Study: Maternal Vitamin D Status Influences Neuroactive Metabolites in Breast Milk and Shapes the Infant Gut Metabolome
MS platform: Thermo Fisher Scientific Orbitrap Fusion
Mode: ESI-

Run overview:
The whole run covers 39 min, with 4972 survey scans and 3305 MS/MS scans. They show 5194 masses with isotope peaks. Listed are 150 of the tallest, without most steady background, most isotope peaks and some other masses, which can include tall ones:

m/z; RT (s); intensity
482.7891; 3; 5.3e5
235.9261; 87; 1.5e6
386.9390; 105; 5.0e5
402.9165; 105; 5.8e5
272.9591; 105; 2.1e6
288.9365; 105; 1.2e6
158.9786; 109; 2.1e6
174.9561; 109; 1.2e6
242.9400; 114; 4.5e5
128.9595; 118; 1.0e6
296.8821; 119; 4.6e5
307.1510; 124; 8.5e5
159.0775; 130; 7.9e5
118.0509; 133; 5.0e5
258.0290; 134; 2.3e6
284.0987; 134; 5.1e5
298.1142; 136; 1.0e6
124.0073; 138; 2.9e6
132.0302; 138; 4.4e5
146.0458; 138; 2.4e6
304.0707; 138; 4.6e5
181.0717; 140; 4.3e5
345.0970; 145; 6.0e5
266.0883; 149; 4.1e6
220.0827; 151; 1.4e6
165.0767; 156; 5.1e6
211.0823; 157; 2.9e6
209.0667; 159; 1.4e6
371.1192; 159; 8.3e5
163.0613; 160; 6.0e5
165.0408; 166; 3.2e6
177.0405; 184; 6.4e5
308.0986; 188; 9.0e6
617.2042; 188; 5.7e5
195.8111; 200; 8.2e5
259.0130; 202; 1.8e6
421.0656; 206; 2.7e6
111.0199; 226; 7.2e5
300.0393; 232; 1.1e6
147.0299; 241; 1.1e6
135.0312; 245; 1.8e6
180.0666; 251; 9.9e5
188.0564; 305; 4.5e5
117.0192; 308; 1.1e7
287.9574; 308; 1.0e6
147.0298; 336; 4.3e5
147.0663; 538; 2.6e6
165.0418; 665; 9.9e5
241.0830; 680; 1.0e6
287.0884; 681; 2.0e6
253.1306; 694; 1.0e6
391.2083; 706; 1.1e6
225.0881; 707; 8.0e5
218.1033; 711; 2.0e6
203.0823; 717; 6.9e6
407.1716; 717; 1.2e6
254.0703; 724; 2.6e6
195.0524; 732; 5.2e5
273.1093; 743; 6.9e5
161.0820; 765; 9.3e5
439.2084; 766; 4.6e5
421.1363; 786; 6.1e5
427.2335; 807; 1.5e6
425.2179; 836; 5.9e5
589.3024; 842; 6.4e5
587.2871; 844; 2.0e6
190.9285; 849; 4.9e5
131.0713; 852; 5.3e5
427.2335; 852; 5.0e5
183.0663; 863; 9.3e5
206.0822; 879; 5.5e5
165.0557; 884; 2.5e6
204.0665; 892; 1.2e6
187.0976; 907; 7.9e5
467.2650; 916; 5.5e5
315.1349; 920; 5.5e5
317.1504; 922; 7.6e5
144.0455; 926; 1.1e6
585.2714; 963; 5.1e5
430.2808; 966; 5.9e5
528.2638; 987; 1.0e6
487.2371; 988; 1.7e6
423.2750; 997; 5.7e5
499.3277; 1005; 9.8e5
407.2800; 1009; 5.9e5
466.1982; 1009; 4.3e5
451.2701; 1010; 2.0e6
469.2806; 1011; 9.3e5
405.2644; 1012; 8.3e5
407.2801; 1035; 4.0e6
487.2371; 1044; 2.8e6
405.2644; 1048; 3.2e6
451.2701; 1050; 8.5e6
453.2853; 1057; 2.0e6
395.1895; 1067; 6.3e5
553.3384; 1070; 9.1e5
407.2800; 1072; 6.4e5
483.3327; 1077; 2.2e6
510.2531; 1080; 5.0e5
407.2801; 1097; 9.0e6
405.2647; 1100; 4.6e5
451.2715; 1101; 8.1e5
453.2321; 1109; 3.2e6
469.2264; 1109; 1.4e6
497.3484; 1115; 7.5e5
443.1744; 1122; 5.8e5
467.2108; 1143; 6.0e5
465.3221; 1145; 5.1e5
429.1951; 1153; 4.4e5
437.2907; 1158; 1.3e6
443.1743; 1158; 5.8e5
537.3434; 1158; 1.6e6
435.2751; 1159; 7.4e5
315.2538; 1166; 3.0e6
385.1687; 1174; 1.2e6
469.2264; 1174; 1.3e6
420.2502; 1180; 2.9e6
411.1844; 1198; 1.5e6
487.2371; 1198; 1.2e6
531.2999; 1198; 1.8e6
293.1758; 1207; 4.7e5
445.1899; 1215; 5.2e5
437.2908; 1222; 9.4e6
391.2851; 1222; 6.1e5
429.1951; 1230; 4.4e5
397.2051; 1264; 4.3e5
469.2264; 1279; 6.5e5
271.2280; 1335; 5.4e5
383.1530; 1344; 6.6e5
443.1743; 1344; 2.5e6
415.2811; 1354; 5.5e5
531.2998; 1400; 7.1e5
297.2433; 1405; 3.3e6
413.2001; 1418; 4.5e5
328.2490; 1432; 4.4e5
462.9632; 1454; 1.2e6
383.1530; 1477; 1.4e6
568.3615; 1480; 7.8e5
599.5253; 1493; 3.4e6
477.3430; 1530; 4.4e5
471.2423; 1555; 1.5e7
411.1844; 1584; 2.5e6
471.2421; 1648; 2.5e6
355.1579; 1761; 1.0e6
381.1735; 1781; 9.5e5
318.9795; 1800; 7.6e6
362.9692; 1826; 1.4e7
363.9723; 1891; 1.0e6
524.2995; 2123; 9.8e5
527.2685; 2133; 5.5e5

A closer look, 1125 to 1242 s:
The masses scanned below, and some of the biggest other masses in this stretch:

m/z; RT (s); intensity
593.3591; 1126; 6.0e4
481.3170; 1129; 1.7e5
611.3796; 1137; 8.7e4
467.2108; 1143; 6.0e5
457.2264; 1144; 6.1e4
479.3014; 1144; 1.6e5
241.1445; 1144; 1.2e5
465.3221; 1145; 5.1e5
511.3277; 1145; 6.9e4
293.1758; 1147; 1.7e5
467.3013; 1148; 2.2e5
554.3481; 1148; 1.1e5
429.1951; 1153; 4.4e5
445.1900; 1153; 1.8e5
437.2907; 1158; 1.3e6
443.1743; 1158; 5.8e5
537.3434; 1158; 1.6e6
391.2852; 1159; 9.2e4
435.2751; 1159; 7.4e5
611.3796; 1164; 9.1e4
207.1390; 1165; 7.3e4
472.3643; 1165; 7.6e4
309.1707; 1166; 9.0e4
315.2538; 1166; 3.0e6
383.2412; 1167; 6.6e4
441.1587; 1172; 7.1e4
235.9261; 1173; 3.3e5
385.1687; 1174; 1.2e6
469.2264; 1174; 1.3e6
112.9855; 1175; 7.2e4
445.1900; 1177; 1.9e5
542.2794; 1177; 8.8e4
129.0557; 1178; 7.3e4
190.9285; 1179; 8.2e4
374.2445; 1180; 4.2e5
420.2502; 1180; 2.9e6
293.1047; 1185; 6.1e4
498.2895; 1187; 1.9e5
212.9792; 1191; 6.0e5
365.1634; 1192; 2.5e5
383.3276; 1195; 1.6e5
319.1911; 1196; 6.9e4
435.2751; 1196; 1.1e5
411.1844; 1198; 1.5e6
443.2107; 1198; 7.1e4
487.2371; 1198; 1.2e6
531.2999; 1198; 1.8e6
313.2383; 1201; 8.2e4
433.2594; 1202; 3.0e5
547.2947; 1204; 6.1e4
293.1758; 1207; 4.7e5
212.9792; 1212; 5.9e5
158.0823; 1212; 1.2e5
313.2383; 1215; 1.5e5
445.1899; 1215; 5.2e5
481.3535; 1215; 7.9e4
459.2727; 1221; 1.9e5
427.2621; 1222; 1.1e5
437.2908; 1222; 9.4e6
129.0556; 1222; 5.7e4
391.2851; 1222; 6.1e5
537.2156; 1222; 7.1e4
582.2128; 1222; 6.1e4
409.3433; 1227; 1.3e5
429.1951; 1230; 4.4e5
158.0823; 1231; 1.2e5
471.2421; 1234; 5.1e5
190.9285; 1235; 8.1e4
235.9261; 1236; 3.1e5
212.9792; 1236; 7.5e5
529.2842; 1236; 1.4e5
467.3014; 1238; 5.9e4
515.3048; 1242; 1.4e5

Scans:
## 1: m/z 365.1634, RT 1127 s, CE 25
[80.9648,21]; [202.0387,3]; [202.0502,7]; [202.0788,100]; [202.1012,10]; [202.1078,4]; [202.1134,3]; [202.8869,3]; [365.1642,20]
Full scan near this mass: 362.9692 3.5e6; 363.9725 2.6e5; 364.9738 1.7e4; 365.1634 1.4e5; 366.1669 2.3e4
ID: Formula candidates: C18H26N2O4P- 0.15.

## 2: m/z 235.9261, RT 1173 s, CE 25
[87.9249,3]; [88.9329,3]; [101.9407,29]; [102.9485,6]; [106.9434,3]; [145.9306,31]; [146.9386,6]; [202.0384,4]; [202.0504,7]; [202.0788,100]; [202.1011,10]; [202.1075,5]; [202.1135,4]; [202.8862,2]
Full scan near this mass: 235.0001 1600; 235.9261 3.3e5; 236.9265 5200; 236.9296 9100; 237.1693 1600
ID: Reads as inorganic or metal-containing ion.

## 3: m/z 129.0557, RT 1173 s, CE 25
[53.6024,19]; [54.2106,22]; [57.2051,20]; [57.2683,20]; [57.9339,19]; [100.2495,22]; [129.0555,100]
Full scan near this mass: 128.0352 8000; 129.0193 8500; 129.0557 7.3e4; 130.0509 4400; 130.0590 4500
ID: Ion formula C6H9O3-; adduct and structure open. A better scan would help confirm this. Much of the strong signal is not assigned to this ion.

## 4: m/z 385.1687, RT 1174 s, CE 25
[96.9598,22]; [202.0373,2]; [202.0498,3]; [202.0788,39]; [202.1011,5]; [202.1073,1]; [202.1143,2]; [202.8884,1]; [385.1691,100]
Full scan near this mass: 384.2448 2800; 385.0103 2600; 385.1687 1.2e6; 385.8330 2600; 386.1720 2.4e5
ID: Formula candidates: C19H29O6S- 0.18.

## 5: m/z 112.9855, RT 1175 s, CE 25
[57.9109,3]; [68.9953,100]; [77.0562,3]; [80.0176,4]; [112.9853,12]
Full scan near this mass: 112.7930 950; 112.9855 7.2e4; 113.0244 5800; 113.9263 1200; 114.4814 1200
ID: Tentatively Trifluoroacetic acid, O=C(O)C(F)(F)F (C2HF3O2, [M-H]-). Class: Carboxylic acids and derivatives.
Chance of each structure for C2HF3O2 [M-H]-:
60% Trifluoroacetic acid, O=C(O)C(F)(F)F
7% 2,2-difluoro-2-hydroxyacetyl fluoride, O=C(F)C(O)(F)F
4% 3,3,4-trifluorodioxetane, FC1OOC1(F)F
29% none of these
Fragment ions:
68.9953: CF3- (CO2 lost)
112.9853: C2F3O2- (precursor)

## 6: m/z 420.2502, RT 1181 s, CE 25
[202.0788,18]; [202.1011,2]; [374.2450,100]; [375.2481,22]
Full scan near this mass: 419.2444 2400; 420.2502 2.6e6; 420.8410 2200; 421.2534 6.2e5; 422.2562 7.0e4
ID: Tentative composition C22H34N3O5-.
Fragment ions:
374.2450: C21H32N3O3- (CH2O2 lost)

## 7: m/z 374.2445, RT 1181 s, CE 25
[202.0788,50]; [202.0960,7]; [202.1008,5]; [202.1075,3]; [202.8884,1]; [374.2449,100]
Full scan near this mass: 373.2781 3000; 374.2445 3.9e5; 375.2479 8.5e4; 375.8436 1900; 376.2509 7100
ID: Elutes with scan 6, which has this ion among its fragments, so it may be a piece broken off in the ion source. Without that clue: C21H32N3O3-; most likely C21H33N3O3 as [M-H]-. No structure assigned. Class: Benzene and substituted derivatives. Another ion of the same compound would help confirm this.

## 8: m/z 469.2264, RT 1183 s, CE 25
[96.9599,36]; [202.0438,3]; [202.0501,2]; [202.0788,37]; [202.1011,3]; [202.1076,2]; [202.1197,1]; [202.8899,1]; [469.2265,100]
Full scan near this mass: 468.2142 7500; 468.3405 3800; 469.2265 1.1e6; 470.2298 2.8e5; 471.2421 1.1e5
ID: Likely magnesium adduct ion: MgC18H36N3O8Na-.

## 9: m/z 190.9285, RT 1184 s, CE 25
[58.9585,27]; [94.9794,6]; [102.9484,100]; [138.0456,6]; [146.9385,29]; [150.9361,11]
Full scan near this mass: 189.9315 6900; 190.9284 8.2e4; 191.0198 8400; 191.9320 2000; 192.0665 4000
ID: Reads as inorganic or metal-containing ion.

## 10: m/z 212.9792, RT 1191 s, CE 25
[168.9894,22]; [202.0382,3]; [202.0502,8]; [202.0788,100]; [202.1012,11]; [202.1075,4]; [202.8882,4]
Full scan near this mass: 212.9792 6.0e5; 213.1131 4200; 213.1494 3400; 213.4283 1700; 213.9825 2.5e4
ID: Ion formula C4F7O2-; adduct and structure open. Much of the strong signal is not assigned to this ion.

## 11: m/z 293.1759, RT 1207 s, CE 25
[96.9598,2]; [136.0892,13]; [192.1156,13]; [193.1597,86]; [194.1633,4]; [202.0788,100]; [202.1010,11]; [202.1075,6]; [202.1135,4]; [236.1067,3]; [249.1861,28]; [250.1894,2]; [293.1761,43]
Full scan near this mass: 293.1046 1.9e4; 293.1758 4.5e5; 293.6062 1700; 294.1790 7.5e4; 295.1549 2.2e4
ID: Tentative composition C17H25O4-.
Fragment ions:
136.0892: C9H12O-•
192.1156: C12H16O2-•
193.1597: C13H21O-
249.1861: C16H25O2- (CO2 lost)
293.1761: C17H25O4- (precursor)

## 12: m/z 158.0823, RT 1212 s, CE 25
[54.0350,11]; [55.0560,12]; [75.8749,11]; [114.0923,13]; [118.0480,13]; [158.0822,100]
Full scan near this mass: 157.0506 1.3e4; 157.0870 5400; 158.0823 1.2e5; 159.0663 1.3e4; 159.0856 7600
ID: C7H12NO3-; most likely C7H13NO3 as [M-H]-. No structure assigned.
Chance of each structure for C7H13NO3 [M-H]-:
7% 2-(2,2-dimethylpropanoylamino)acetic acid, CC(C)(C)C(=O)NCC(=O)O
6% tert-butyl(ethenoxy)carbamic acid, C=CON(C(=O)O)C(C)(C)C
3% O=C(O)C1CNCC(CO)C1 (in silico)
84% none of these
Fragment ions:
54.0350: C3H4N-
55.0560: C4H7-
114.0923: C6H12NO- (CO2 lost)
158.0822: C7H12NO3- (precursor)

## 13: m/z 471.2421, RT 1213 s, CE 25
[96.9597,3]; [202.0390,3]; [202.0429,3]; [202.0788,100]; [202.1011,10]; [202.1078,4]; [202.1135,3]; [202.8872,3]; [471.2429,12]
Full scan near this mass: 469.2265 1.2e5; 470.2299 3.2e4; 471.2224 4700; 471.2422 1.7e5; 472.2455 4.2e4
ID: Tentative composition C24H39O7S-.
Chance of each structure for C24H40O7S [M-H]-:
8% Chenodeoxycholic acid sulfate, CC(CCC(=O)O)C1CCC2C3C(OS(=O)(=O)O)CC4CC(O)CCC4(C)C3CCC12C
7% deoxycholic acid 12-sulfate, CC(CCC(=O)O)C1CCC2C3CCC4CC(O)CCC4(C)C3CC(OS(=O)(=O)O)C12C
5% deoxycholic acid sulfate, CC(CCC(=O)OS(=O)(=O)O)C1CCC2C3C(O)CC4CCCCC4(C)C3CC(O)C12C
3% CC(CCC(=O)O)C1CCC2C3CCC4CC(OS(=O)(=O)O)CCC4(C)C3CC(O)C12C
77% none of these

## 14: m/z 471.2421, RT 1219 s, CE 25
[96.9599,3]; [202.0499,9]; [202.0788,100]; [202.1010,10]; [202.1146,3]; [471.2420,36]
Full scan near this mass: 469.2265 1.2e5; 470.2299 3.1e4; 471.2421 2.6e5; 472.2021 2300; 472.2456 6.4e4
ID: Tentative composition C24H39O7S-.
Chance of each structure for C24H40O7S [M-H]-:
8% Chenodeoxycholic acid sulfate, CC(CCC(=O)O)C1CCC2C3C(OS(=O)(=O)O)CC4CC(O)CCC4(C)C3CCC12C
7% deoxycholic acid 12-sulfate, CC(CCC(=O)O)C1CCC2C3CCC4CC(O)CCC4(C)C3CC(OS(=O)(=O)O)C12C
5% deoxycholic acid sulfate, CC(CCC(=O)OS(=O)(=O)O)C1CCC2C3C(O)CC4CCCCC4(C)C3CC(O)C12C
3% CC(CCC(=O)O)C1CCC2C3CCC4CC(OS(=O)(=O)O)CCC4(C)C3CC(O)C12C
77% none of these

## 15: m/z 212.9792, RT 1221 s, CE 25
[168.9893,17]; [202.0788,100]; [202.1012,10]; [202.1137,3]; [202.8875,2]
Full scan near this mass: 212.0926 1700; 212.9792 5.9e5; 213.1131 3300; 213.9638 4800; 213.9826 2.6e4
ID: Ion formula C4F7O2-; adduct and structure open. Much of the strong signal is not assigned to this ion.

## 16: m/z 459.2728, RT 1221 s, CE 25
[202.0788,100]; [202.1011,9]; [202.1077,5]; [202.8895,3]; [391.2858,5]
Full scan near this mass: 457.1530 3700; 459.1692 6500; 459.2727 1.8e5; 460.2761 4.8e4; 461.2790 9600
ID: Ion formula C25H40NaO6-; adduct and structure open. Another ion of the same compound would help confirm this.

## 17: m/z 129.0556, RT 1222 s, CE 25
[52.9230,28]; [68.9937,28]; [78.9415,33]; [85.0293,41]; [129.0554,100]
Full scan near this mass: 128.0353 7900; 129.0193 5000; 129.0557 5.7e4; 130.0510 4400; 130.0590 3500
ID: C6H9O3-; most likely C6H10O3 as [M-H]-. No structure assigned.

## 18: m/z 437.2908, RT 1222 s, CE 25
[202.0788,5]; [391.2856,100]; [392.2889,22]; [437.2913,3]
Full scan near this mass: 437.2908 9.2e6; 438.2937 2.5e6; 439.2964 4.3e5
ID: Ion formula C25H41O6-; adduct and structure open.

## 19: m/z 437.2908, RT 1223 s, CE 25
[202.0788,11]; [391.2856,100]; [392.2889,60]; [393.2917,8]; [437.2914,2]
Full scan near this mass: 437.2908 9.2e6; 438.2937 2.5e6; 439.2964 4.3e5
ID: Ion formula C25H41O6-; adduct and structure open.

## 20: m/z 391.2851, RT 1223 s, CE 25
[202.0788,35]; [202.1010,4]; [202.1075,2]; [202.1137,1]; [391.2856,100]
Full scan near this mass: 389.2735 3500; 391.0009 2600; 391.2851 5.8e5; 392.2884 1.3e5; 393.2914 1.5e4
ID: Comes out with scan 18, and the two masses fit one molecule, C24H40O4, as [M+HCOO]- there and [M-H]- here. The ion is then C24H39O4-.

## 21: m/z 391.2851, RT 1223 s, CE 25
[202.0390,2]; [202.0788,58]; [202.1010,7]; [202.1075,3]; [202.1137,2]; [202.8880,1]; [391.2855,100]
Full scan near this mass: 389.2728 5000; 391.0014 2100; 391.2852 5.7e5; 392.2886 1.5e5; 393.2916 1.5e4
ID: Comes out with scan 18, and the two masses fit one molecule, C24H40O4, as [M+HCOO]- there and [M-H]- here. The ion is then C24H39O4-.

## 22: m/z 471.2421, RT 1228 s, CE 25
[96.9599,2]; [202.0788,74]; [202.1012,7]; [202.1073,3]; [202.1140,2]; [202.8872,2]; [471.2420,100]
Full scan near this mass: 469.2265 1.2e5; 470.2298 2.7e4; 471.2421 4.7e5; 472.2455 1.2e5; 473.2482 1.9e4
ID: Tentative composition C24H39O7S-.
Chance of each structure for C24H40O7S [M-H]-:
8% Chenodeoxycholic acid sulfate, CC(CCC(=O)O)C1CCC2C3C(OS(=O)(=O)O)CC4CC(O)CCC4(C)C3CCC12C
7% deoxycholic acid 12-sulfate, CC(CCC(=O)O)C1CCC2C3CCC4CC(O)CCC4(C)C3CC(OS(=O)(=O)O)C12C
5% deoxycholic acid sulfate, CC(CCC(=O)OS(=O)(=O)O)C1CCC2C3C(O)CC4CCCCC4(C)C3CC(O)C12C
3% CC(CCC(=O)O)C1CCC2C3CCC4CC(OS(=O)(=O)O)CCC4(C)C3CC(O)C12C
77% none of these

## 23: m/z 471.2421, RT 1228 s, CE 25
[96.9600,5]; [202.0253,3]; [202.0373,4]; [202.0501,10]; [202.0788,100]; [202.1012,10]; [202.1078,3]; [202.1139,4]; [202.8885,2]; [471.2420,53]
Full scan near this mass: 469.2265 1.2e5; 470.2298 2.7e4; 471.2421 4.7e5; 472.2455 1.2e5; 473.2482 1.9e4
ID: Tentative composition C24H39O7S-.
Chance of each structure for C24H40O7S [M-H]-:
8% Chenodeoxycholic acid sulfate, CC(CCC(=O)O)C1CCC2C3C(OS(=O)(=O)O)CC4CC(O)CCC4(C)C3CCC12C
7% deoxycholic acid 12-sulfate, CC(CCC(=O)O)C1CCC2C3CCC4CC(O)CCC4(C)C3CC(OS(=O)(=O)O)C12C
5% deoxycholic acid sulfate, CC(CCC(=O)OS(=O)(=O)O)C1CCC2C3C(O)CC4CCCCC4(C)C3CC(O)C12C
3% CC(CCC(=O)O)C1CCC2C3CCC4CC(OS(=O)(=O)O)CCC4(C)C3CC(O)C12C
77% none of these
Fragment ions:
96.9600: HO4S-
471.2420: C24H39O7S- (precursor)

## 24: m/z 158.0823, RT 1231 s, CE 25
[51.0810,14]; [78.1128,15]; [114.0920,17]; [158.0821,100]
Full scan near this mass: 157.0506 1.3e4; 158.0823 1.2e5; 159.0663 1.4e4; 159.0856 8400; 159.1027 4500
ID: C7H12NO3-; most likely C7H13NO3 as [M-H]-. No structure assigned.

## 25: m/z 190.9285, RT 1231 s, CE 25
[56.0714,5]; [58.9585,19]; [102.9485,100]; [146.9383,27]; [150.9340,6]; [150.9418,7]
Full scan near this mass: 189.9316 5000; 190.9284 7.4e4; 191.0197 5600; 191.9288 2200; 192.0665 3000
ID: Reads as inorganic or metal-containing ion.

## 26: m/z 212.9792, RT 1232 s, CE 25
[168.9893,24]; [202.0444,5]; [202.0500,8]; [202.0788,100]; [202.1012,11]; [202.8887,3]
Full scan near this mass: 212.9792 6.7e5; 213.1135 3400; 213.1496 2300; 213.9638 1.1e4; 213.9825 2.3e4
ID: Ion formula C4F7O2-; adduct and structure open. Much of the strong signal is not assigned to this ion.

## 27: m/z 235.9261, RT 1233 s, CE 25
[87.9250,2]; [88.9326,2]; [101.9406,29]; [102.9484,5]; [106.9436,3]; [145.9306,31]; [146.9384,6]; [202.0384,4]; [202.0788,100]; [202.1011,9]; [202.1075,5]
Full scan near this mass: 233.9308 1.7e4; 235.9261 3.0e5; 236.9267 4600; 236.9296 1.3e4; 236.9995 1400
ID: Reads as inorganic or metal-containing ion.

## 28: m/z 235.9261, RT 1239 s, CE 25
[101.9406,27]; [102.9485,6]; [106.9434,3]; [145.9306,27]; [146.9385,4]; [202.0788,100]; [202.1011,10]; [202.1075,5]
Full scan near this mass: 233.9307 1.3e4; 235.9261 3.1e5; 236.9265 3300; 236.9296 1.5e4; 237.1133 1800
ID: Reads as inorganic or metal-containing ion.

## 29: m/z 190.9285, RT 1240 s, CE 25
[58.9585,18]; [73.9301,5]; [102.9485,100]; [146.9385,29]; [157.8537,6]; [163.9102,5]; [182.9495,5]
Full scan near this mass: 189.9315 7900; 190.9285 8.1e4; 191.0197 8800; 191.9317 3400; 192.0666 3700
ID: Reads as inorganic or metal-containing ion.

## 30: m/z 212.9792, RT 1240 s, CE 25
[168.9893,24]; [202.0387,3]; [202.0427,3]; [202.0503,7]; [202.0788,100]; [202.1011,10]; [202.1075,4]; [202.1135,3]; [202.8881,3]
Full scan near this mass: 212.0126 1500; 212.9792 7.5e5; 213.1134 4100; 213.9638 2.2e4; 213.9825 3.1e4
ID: Ion formula C4F7O2-; adduct and structure open. Much of the strong signal is not assigned to this ion.

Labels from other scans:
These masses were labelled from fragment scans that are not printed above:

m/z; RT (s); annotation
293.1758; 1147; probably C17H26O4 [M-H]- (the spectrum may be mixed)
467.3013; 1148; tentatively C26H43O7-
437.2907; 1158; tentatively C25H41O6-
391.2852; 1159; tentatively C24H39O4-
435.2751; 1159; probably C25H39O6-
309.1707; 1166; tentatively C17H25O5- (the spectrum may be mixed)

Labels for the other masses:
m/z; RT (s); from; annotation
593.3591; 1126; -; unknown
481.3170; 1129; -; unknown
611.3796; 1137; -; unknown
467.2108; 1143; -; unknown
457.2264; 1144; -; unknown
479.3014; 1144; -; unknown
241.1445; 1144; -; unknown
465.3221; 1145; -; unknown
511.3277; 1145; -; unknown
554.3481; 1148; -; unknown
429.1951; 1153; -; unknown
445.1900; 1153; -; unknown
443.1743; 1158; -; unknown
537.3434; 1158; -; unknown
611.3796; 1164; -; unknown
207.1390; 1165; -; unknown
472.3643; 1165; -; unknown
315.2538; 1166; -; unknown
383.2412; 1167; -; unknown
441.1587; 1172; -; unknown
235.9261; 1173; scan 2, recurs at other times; probably an inorganic or metal-containing ion (perhaps background, or a peak's tail)
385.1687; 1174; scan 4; unknown
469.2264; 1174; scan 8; probably a magnesium adduct ion
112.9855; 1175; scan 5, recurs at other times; tentatively Trifluoroacetic acid, C2HF3O2 [M-H]-, usually a lab contaminant (perhaps background, or a peak's tail)
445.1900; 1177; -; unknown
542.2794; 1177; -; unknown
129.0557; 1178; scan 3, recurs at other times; probably C6H9O3- (the spectrum may be mixed) (perhaps background, or a peak's tail)
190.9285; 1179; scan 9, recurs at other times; probably an inorganic or metal-containing ion (perhaps background, or a peak's tail)
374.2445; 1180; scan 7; probably C21H33N3O3 [M-H]-
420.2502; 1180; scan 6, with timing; probably [M+HCOO]- of the molecule that gives 374.2445 (C21H33N3O3)
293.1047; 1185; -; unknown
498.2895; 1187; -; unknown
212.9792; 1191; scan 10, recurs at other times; probably C4F7O2- (the spectrum may be mixed) (perhaps background, or a peak's tail)
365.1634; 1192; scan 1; unknown
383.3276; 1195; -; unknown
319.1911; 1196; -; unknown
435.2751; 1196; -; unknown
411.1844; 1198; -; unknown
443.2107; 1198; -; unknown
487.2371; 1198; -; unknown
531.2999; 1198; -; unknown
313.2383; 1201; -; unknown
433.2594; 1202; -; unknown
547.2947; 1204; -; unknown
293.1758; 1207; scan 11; tentatively C17H25O4-
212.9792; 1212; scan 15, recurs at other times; probably C4F7O2- (the spectrum may be mixed) (perhaps background, or a peak's tail)
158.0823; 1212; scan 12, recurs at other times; probably C7H13NO3 [M-H]- (perhaps background, or a peak's tail)
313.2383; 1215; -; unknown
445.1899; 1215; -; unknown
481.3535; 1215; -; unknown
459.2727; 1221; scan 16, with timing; probably [M-H+HCOONa]- of the molecule that gives 437.2908 (C24H40O4)
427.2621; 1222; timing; probably [M+Cl]- of the molecule that gives 437.2908 (C24H40O4)
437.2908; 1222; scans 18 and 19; probably C25H41O6-, which with 391.2851, 427.2621 and 459.2727 fits [M+HCOO]- of C24H40O4
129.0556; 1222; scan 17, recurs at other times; probably C6H10O3 [M-H]- (perhaps background, or a peak's tail)
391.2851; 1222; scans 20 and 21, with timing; probably [M-H]- of the molecule that gives 437.2908 (C24H40O4)
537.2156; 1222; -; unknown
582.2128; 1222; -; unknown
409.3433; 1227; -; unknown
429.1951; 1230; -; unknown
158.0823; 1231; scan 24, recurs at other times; probably C7H13NO3 [M-H]- (perhaps background, or a peak's tail)
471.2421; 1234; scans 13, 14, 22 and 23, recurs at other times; tentatively C24H39O7S- (perhaps background, or a peak's tail)
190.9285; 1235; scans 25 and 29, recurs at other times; probably an inorganic or metal-containing ion (perhaps background, or a peak's tail)
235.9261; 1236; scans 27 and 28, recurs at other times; probably an inorganic or metal-containing ion (perhaps background, or a peak's tail)
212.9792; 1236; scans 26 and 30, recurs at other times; probably C4F7O2- (the spectrum may be mixed) (perhaps background, or a peak's tail)
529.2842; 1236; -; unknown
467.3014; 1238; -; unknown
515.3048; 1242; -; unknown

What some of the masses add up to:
- At 1180 s, 2 masses probably come from one molecule, C21H33N3O3: 374.2445 [M-H]- and 420.2502 [M+HCOO]-.
- At 1222 s, 4 masses probably come from one molecule, C24H40O4: 437.2908 [M+HCOO]-, 391.2851 [M-H]-, 427.2621 [M+Cl]- and 459.2727 [M-H+HCOONa]-.